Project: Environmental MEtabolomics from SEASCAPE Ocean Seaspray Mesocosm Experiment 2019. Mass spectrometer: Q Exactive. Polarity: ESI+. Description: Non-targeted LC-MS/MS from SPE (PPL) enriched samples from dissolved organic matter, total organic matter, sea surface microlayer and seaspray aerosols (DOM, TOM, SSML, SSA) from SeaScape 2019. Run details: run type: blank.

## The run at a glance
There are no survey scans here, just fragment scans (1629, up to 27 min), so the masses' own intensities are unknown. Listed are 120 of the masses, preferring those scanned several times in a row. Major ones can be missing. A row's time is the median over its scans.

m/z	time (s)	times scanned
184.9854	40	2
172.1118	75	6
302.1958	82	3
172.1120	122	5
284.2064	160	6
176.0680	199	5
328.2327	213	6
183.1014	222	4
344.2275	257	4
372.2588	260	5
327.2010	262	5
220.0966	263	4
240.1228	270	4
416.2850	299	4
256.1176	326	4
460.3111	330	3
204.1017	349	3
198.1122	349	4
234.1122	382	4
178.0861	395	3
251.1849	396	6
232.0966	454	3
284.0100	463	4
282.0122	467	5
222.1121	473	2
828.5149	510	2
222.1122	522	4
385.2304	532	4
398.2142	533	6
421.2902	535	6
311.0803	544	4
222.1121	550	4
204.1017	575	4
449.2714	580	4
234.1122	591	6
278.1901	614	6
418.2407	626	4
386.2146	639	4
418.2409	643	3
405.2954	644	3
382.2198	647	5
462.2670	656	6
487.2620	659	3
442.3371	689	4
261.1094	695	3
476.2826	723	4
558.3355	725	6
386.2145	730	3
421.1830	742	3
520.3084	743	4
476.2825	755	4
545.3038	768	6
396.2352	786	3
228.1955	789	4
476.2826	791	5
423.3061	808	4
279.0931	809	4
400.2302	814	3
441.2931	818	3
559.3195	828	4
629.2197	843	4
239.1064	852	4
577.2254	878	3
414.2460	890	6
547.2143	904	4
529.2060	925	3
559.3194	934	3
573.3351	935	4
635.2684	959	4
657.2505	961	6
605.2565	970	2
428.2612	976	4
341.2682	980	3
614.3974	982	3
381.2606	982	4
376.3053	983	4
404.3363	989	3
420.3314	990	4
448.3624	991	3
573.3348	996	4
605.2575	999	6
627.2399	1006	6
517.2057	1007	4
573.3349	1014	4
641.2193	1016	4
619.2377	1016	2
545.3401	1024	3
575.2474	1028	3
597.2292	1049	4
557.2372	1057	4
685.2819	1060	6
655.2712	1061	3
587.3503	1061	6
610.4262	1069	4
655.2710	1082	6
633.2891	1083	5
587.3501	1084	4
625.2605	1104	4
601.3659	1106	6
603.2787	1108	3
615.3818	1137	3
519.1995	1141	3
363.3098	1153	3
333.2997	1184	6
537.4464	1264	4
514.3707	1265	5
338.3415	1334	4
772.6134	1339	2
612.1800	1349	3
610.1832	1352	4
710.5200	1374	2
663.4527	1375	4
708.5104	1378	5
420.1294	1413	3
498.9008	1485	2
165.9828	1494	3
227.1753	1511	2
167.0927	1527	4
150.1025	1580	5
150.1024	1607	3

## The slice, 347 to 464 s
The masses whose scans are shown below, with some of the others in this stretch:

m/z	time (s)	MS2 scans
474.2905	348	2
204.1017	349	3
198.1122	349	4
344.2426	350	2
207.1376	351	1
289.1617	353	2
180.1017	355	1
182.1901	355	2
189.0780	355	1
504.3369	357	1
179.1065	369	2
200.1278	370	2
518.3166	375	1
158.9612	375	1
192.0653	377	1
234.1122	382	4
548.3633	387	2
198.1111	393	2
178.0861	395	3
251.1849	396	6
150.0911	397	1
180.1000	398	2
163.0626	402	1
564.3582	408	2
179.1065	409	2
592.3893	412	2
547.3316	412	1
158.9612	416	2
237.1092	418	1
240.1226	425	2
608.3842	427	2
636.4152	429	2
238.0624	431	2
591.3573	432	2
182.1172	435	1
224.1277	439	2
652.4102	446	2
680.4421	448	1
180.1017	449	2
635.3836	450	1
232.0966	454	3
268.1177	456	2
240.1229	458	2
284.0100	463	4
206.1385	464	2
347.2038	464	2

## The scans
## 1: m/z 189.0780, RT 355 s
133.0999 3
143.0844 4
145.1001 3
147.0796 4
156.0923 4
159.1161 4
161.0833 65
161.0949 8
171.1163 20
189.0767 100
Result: Mass differences fit CO to 161.0833. No formula scored well. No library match.

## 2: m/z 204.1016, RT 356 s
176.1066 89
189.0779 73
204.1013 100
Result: The ion is C12H14NO2+.
Peak formulas, by exact mass:
- 176.1066 C11H14NO+
- 189.0779 C11H11NO2+•
- 204.1013 precursor

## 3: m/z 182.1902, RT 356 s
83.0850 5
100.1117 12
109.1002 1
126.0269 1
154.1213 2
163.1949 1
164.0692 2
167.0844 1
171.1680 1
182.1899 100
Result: The ion is C12H24N+. A better scan would help confirm this.
Peak formulas, by exact mass:
- 83.0850 C6H11+
- 100.1117 C6H14N+
- 109.1002 C8H13+
- 182.1899 precursor

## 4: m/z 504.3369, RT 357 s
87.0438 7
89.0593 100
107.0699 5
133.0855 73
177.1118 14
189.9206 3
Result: Tentatively CCOCCOCCOCCOCCOCCOCCOCCOCCOCCOCCO (C22H46O11, [M+NH4]+). Likely class: Organooxygen compounds.
Ranked candidates for C22H46O11 [M+NH4]+:
- CCOCCOCCOCCOCCOCCOCCOCCOCCOCCOCCO: 62%
- OCCOCCOCCOCCOCCCCOCCOCCOCCOCCOCCO: 3%
- other: 35%
Peak formulas, by exact mass:
- 87.0438 C4H7O2+
- 89.0593 C4H9O2+
- 107.0699 C4H11O3+
- 133.0855 C6H13O3+
- 177.1118 C8H17O4+

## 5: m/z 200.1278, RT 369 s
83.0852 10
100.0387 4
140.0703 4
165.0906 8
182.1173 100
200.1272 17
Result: The ion is C10H18NO3+.
Peak formulas, by exact mass:
- 83.0852 C6H11+
- 100.0387 C4H6NO2+
- 140.0703 C7H10NO2+
- 165.0906 C10H13O2+
- 182.1173 C10H16NO2+
- 200.1272 precursor

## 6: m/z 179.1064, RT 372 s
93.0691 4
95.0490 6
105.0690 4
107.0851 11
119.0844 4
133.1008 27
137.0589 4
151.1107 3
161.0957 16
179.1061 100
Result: Likely formula C11H14O2 ([M+H]+, ion C11H15O2+).
Ranked candidates:
- Loliolide, CC1(C)CC(O)CC2(C)OC(=O)C=C12 as [M+H-H2O]+: 19%
- 4a,7-dimethyl-6,8a-dihydro-5H-chromen-2-one, CC1=CC2OC(=O)C=CC2(C)CC1 as [M+H]+: 4%
- other: 77%
Peak formulas, by exact mass:
- 93.0691 C7H9+
- 95.0490 C6H7O+
- 105.0690 C8H9+
- 107.0851 C8H11+
- 119.0844 C9H11+
- 133.1008 C10H13+
- 137.0589 C8H9O2+
- 151.1107 C10H15O+
- 161.0957 C11H13O+
- 179.1061 precursor

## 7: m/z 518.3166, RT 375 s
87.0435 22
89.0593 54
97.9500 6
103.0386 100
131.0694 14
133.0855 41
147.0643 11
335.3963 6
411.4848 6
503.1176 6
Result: Likely formula C22H44O12 ([M+NH4]+, ion C22H48NO12+). Likely class: Carboxylic acids and derivatives.
Ranked candidates for C22H44O12 [M+NH4]+:
- CCOC(=O)COCCOCCOCCOCCOCCOCCOCCOCCOCCO (in silico): 20%
- COC(=O)CCOCCOCCOCCOCCOCCOCCOCCOCCOCCO: 3%
- other: 77%
Peak formulas, by exact mass:
- 87.0435 C4H7O2+
- 89.0593 C4H9O2+
- 103.0386 C4H7O3+
- 131.0694 C6H11O3+
- 133.0855 C6H13O3+
- 147.0643 C6H11O4+

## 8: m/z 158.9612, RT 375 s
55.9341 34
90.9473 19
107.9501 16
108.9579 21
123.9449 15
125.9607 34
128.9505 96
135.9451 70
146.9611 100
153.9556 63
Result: Reads as inorganic or metal-containing ion.

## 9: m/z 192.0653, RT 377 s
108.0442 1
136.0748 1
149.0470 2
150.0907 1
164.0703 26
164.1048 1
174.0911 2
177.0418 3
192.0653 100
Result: The ion is C10H10NO3+.
Ranked candidates for C10H9NO3 [M+H]+:
- 6-methoxy-5-methyl-1H-indole-2,3-dione, COc1cc2c(cc1C)C(=O)C(=O)N2: 16%
- 5-hydroxyindole-3-acetic acid, O=C(O)Cc1c[nH]c2ccc(O)cc12: 5%
- other: 79%
Peak formulas, by exact mass:
- 108.0442 C6H6NO+
- 136.0748 C8H10NO+
- 164.0703 C9H10NO2+
- 177.0418 C9H7NO3+•
- 192.0653 precursor

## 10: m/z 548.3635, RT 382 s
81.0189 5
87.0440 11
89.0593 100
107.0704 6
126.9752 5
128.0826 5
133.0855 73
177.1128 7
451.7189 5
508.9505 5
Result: Likely formula C24H50O12 ([M+NH4]+, ion C24H54NO12+). Likely class: Organooxygen compounds.
Ranked candidates for C24H50O12 [M+NH4]+:
- CCOCCOCCOCCOCCOCCOCCOCCOCCOCCOCCOCCO (in silico): 13%
- other: 87%
Peak formulas, by exact mass:
- 87.0440 C4H7O2+
- 89.0593 C4H9O2+
- 107.0704 C4H11O3+
- 133.0855 C6H13O3+
- 177.1128 C8H17O4+

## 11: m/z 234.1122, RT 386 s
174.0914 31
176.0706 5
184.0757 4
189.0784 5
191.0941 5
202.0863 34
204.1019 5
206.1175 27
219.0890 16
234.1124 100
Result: The ion is C13H16NO3+.
Peak formulas, by exact mass:
- 174.0914 C11H12NO+
- 176.0706 C10H10NO2+
- 184.0757 C12H10NO+
- 189.0784 C11H11NO2+•
- 191.0941 C11H13NO2+•
- 202.0863 C12H12NO2+
- 204.1019 C12H14NO2+
- 206.1175 C12H16NO2+
- 219.0890 C12H13NO3+•
- 234.1124 precursor

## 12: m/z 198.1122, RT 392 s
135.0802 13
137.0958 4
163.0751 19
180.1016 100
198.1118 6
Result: Likely formula C10H15NO3 ([M+H]+, ion C10H16NO3+).
Peak formulas, by exact mass:
- 135.0802 C9H11O+
- 137.0958 C9H13O+
- 163.0751 C10H11O2+
- 180.1016 C10H14NO2+
- 198.1118 precursor

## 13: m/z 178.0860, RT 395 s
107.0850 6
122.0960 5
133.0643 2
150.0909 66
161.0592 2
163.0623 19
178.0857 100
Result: Likely formula C10H11NO2 ([M+H]+, ion C10H12NO2+).
Peak formulas, by exact mass:
- 107.0850 C8H11+
- 122.0960 C8H12N+
- 150.0909 C9H12NO+
- 163.0623 C9H9NO2+•
- 178.0857 precursor

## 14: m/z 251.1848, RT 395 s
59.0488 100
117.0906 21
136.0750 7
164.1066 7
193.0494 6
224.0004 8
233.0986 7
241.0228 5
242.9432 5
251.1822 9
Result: [M+H]+ of C12H26O5, probably Tetrapropylene glycol, CC(O)COC(C)COC(C)COC(C)CO. Likely class: Organooxygen compounds.
Ranked candidates for C12H26O5 [M+H]+:
- Tetrapropylene glycol, CC(O)COC(C)COC(C)COC(C)CO: 70%
- other: 30%
Peak formulas, by exact mass:
- 59.0488 C3H7O+
- 117.0906 C6H13O2+
- 251.1822 precursor

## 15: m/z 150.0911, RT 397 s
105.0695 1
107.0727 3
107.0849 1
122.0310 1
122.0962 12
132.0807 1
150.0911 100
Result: The ion is C9H12NO+.
Peak formulas, by exact mass:
- 105.0695 C8H9+
- 107.0727 C7H9N+•
- 107.0849 C8H11+
- 122.0962 C8H12N+
- 132.0807 C9H10N+
- 150.0911 precursor

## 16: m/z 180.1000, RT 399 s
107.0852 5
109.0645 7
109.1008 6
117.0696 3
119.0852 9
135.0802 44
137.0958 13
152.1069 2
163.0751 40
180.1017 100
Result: The ion is C10H14NO2+.
Peak formulas, by exact mass:
- 107.0852 C8H11+
- 109.0645 C7H9O+
- 109.1008 C8H13+
- 117.0696 C9H9+
- 119.0852 C9H11+
- 135.0802 C9H11O+
- 137.0958 C9H13O+
- 152.1069 C9H14NO+
- 163.0751 C10H11O2+
- 180.1017 precursor

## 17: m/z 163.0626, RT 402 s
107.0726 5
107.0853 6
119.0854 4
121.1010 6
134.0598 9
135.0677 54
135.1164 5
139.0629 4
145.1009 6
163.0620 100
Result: Mass differences fit CO to 135.0677. No formula scored well. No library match.

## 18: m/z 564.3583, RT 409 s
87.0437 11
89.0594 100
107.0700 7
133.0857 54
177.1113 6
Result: dodecaethylene glycol, OCCOCCOCCOCCOCCOCCOCCOCCOCCOCCOCCOCCO; C24H50O13, [M+NH4]+. No standard was run. Likely class: Organooxygen compounds.
Ranked candidates for C24H50O13 [M+NH4]+:
- dodecaethylene glycol, OCCOCCOCCOCCOCCOCCOCCOCCOCCOCCOCCOCCO: 96%
- other: 4%
Peak formulas, by exact mass:
- 87.0437 C4H7O2+
- 89.0594 C4H9O2+
- 107.0700 C4H11O3+
- 133.0857 C6H13O3+
- 177.1113 C8H17O4+

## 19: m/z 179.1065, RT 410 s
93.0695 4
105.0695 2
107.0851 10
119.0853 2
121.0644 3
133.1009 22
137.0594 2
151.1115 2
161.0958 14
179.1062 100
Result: The ion is C11H15O2+.
Peak formulas, by exact mass:
- 93.0695 C7H9+
- 105.0695 C8H9+
- 107.0851 C8H11+
- 119.0853 C9H11+
- 121.0644 C8H9O+
- 133.1009 C10H13+
- 137.0594 C8H9O2+
- 151.1115 C10H15O+
- 161.0958 C11H13O+
- 179.1062 precursor

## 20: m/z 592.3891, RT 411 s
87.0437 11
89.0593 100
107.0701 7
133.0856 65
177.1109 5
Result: Likely formula C26H54O13 ([M+NH4]+, ion C26H58NO13+). Likely class: Organooxygen compounds.
Ranked candidates for C26H54O13 [M+NH4]+:
- CCOCCOCCOCCOCCOCCOCCOCCOCCOCCOCCOCCOCCO: 43%
- OCCOCCOCCOCCOCCOCCCCOCCOCCOCCOCCOCCOCCO: 5%
- other: 52%
Peak formulas, by exact mass:
- 87.0437 C4H7O2+
- 89.0593 C4H9O2+
- 107.0701 C4H11O3+
- 133.0856 C6H13O3+
- 177.1109 C8H17O4+

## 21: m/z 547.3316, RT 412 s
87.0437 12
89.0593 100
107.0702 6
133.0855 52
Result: Elutes with scan 18, and the two masses fit one molecule, C24H50O13, as [M+NH4]+ there and [M+H]+ here. [M+H]+ of C24H50O13, probably dodecaethylene glycol, OCCOCCOCCOCCOCCOCCOCCOCCOCCOCCOCCOCCO. Likely class: Organooxygen compounds.
Ranked candidates for C24H50O13 [M+H]+:
- dodecaethylene glycol, OCCOCCOCCOCCOCCOCCOCCOCCOCCOCCOCCOCCO: 83%
- other: 17%
Peak formulas, by exact mass:
- 87.0437 C4H7O2+
- 89.0593 C4H9O2+
- 107.0702 C4H11O3+
- 133.0855 C6H13O3+

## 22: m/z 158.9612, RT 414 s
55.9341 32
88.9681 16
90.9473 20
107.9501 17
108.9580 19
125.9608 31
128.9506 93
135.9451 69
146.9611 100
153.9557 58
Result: Reads as inorganic or metal-containing ion.

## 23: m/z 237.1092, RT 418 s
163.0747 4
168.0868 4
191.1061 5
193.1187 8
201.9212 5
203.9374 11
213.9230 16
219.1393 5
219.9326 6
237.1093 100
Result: Mass differences fit CO2 to 193.1187. No formula scored well. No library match.

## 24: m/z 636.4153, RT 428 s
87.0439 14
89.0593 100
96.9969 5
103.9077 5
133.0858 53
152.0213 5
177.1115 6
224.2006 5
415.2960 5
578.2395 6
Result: Likely formula C28H58O14 ([M+NH4]+, ion C28H62NO14+). Likely class: Organooxygen compounds. A better scan would help confirm this.
Ranked candidates for C28H58O14 [M+NH4]+:
- CCOCCOCCOCCOCCOCCOCCOCCOCCOCCOCCOCCOCCOCCO: 16%
- OCCOCCOCCOCCOCCOCCOCCCCOCCOCCOCCOCCOCCOCCO (in silico): 11%
- other: 73%
Peak formulas, by exact mass:
- 87.0439 C4H7O2+
- 89.0593 C4H9O2+
- 133.0858 C6H13O3+
- 177.1115 C8H17O4+
- 224.2006 C14H26NO+

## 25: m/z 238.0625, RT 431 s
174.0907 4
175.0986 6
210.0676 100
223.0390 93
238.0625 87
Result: Likely formula C12H12ClNO2 ([M+H]+, ion C12H13ClNO2+).
Peak formulas, by exact mass:
- 174.0907 C11H12NO+
- 210.0676 C11H13ClNO+
- 223.0390 C11H10ClNO2+•
- 238.0625 precursor

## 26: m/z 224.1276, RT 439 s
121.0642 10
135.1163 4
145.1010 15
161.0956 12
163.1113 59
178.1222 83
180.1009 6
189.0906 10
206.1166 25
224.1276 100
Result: The ion is C12H18NO3+.
Peak formulas, by exact mass:
- 121.0642 C8H9O+
- 135.1163 C10H15+
- 145.1010 C11H13+
- 161.0956 C11H13O+
- 163.1113 C11H15O+
- 178.1222 C11H16NO+
- 180.1009 C10H14NO2+
- 189.0906 C12H13O2+
- 206.1166 C12H16NO2+
- 224.1276 precursor

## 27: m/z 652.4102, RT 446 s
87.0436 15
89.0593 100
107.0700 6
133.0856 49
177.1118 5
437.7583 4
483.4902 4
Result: [M+NH4]+ of C28H58O15, probably HO-PEG14-OH, OCCOCCOCCOCCOCCOCCOCCOCCOCCOCCOCCOCCOCCOCCO. Likely class: Organooxygen compounds.
Ranked candidates for C28H58O15 [M+NH4]+:
- HO-PEG14-OH, OCCOCCOCCOCCOCCOCCOCCOCCOCCOCCOCCOCCOCCOCCO: 85%
- other: 15%
Peak formulas, by exact mass:
- 87.0436 C4H7O2+
- 89.0593 C4H9O2+
- 107.0700 C4H11O3+
- 133.0856 C6H13O3+
- 177.1118 C8H17O4+

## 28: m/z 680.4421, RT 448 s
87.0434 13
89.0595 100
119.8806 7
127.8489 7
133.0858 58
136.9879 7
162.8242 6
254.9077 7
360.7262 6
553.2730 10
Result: By mass alone: 133.0858 C6H13O3+, 89.0595 C4H9O2+, 87.0434 C4H7O2+. No formula scored well. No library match.

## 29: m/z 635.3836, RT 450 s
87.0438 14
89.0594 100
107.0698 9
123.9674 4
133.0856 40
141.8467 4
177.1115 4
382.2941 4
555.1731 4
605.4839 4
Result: Elutes with scan 27, and together they fit one molecule, C28H58O15, as [M+NH4]+ there and [M+H]+ here. Tentatively HO-PEG14-OH, OCCOCCOCCOCCOCCOCCOCCOCCOCCOCCOCCOCCOCCOCCO (C28H58O15, [M+H]+). Likely class: Organooxygen compounds.
Ranked candidates for C28H58O15 [M+H]+:
- HO-PEG14-OH, OCCOCCOCCOCCOCCOCCOCCOCCOCCOCCOCCOCCOCCOCCO: 59%
- other: 41%
Peak formulas, by exact mass:
- 87.0438 C4H7O2+
- 89.0594 C4H9O2+
- 107.0698 C4H11O3+
- 133.0856 C6H13O3+
- 177.1115 C8H17O4+

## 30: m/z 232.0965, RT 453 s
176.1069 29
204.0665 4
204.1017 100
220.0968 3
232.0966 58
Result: Ion formula probably C13H14NO3+.
Peak formulas, by exact mass:
- 176.1069 C11H14NO+
- 204.1017 C12H14NO2+
- 232.0966 precursor

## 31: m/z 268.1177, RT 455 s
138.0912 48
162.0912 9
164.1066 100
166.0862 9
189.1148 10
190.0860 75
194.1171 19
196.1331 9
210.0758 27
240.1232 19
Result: The ion is C13H18NO5+.
Peak formulas, by exact mass:
- 138.0912 C8H12NO+
- 162.0912 C10H12NO+
- 164.1066 C10H14NO+
- 166.0862 C9H12NO2+
- 189.1148 C12H15NO+•
- 190.0860 C11H12NO2+
- 194.1171 C11H16NO2+
- 196.1331 C11H18NO2+
- 210.0758 C10H12NO4+
- 240.1232 C12H18NO4+

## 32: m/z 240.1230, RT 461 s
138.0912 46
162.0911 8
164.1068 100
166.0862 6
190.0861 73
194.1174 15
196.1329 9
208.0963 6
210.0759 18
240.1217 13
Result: The ion is C12H18NO4+.
Peak formulas, by exact mass:
- 138.0912 C8H12NO+
- 162.0911 C10H12NO+
- 164.1068 C10H14NO+
- 166.0862 C9H12NO2+
- 190.0861 C11H12NO2+
- 194.1174 C11H16NO2+
- 196.1329 C11H18NO2+
- 208.0963 C11H14NO3+
- 210.0759 C10H12NO4+
- 240.1217 precursor

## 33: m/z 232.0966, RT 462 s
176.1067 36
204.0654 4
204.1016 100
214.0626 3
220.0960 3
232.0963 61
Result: Ion formula probably C13H14NO3+.
Peak formulas, by exact mass:
- 176.1067 C11H14NO+
- 204.0654 C11H10NO3+
- 204.1016 C12H14NO2+
- 232.0963 precursor

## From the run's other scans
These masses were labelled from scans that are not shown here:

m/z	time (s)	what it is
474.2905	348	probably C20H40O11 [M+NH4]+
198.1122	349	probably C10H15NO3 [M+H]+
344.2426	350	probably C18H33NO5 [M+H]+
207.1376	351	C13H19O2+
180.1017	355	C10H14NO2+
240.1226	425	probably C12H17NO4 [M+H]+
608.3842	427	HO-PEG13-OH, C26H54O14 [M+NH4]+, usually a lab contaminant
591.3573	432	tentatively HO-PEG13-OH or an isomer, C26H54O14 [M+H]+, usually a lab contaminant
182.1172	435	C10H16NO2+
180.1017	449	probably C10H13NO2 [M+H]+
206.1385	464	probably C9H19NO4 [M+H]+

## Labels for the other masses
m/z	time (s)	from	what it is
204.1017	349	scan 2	C12H14NO2+
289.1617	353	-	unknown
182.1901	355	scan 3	probably C12H24N+
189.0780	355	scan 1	unknown
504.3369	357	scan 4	tentatively CCOCCOCCOCCOCCOCCOCCOCCOCCOCCOCCO, C22H46O11 [M+NH4]+, usually a lab contaminant
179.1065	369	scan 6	probably C11H14O2 [M+H]+
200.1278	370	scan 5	C10H18NO3+
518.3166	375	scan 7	probably C22H44O12 [M+NH4]+
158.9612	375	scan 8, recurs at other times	probably an inorganic or metal-containing ion (perhaps background, or a peak's tail)
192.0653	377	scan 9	C10H10NO3+
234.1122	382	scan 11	C13H16NO3+
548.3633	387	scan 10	probably C24H50O12 [M+NH4]+, in a PEG-type series, so probably a contaminant
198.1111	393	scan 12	probably C10H15NO3 [M+H]+
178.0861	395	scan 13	probably C10H11NO2 [M+H]+
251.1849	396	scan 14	likely Tetrapropylene glycol, C12H26O5 [M+H]+, usually a lab contaminant
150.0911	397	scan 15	C9H12NO+
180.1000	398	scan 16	C10H14NO2+
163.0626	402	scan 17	unknown
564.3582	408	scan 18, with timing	probably [M+NH4]+ of the molecule that gives 547.3316 (likely dodecaethylene glycol), usually a lab contaminant
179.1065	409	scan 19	C11H15O2+
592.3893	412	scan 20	probably C26H54O13 [M+NH4]+, in a PEG-type series, so probably a contaminant
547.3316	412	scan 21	likely dodecaethylene glycol, C24H50O13 [M+H]+, usually a lab contaminant
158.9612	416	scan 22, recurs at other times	probably an inorganic or metal-containing ion (perhaps background, or a peak's tail)
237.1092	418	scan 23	unknown
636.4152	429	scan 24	probably C28H58O14 [M+NH4]+, in a PEG-type series, so probably a contaminant
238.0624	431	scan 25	probably C12H12ClNO2 [M+H]+
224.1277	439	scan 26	C12H18NO3+
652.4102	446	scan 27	likely HO-PEG14-OH, C28H58O15 [M+NH4]+, usually a lab contaminant
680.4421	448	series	likely an ethoxylated polymer, one of a series with steps of C2H4O
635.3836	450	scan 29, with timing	probably [M+H]+ of the molecule that gives 652.4102 (likely HO-PEG14-OH), usually a lab contaminant
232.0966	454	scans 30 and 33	tentatively C13H14NO3+
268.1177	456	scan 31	C13H18NO5+
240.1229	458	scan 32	C12H18NO4+
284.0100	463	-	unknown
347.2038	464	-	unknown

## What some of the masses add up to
- At 412 s, 2 masses probably come from one molecule, likely dodecaethylene glycol (C24H50O13), usually a lab contaminant: 547.3316 [M+H]+ and 564.3582 [M+NH4]+.
- At 446 s, 2 masses probably come from one molecule, likely HO-PEG14-OH (C28H58O15), usually a lab contaminant: 652.4102 [M+NH4]+ and 635.3836 [M+H]+.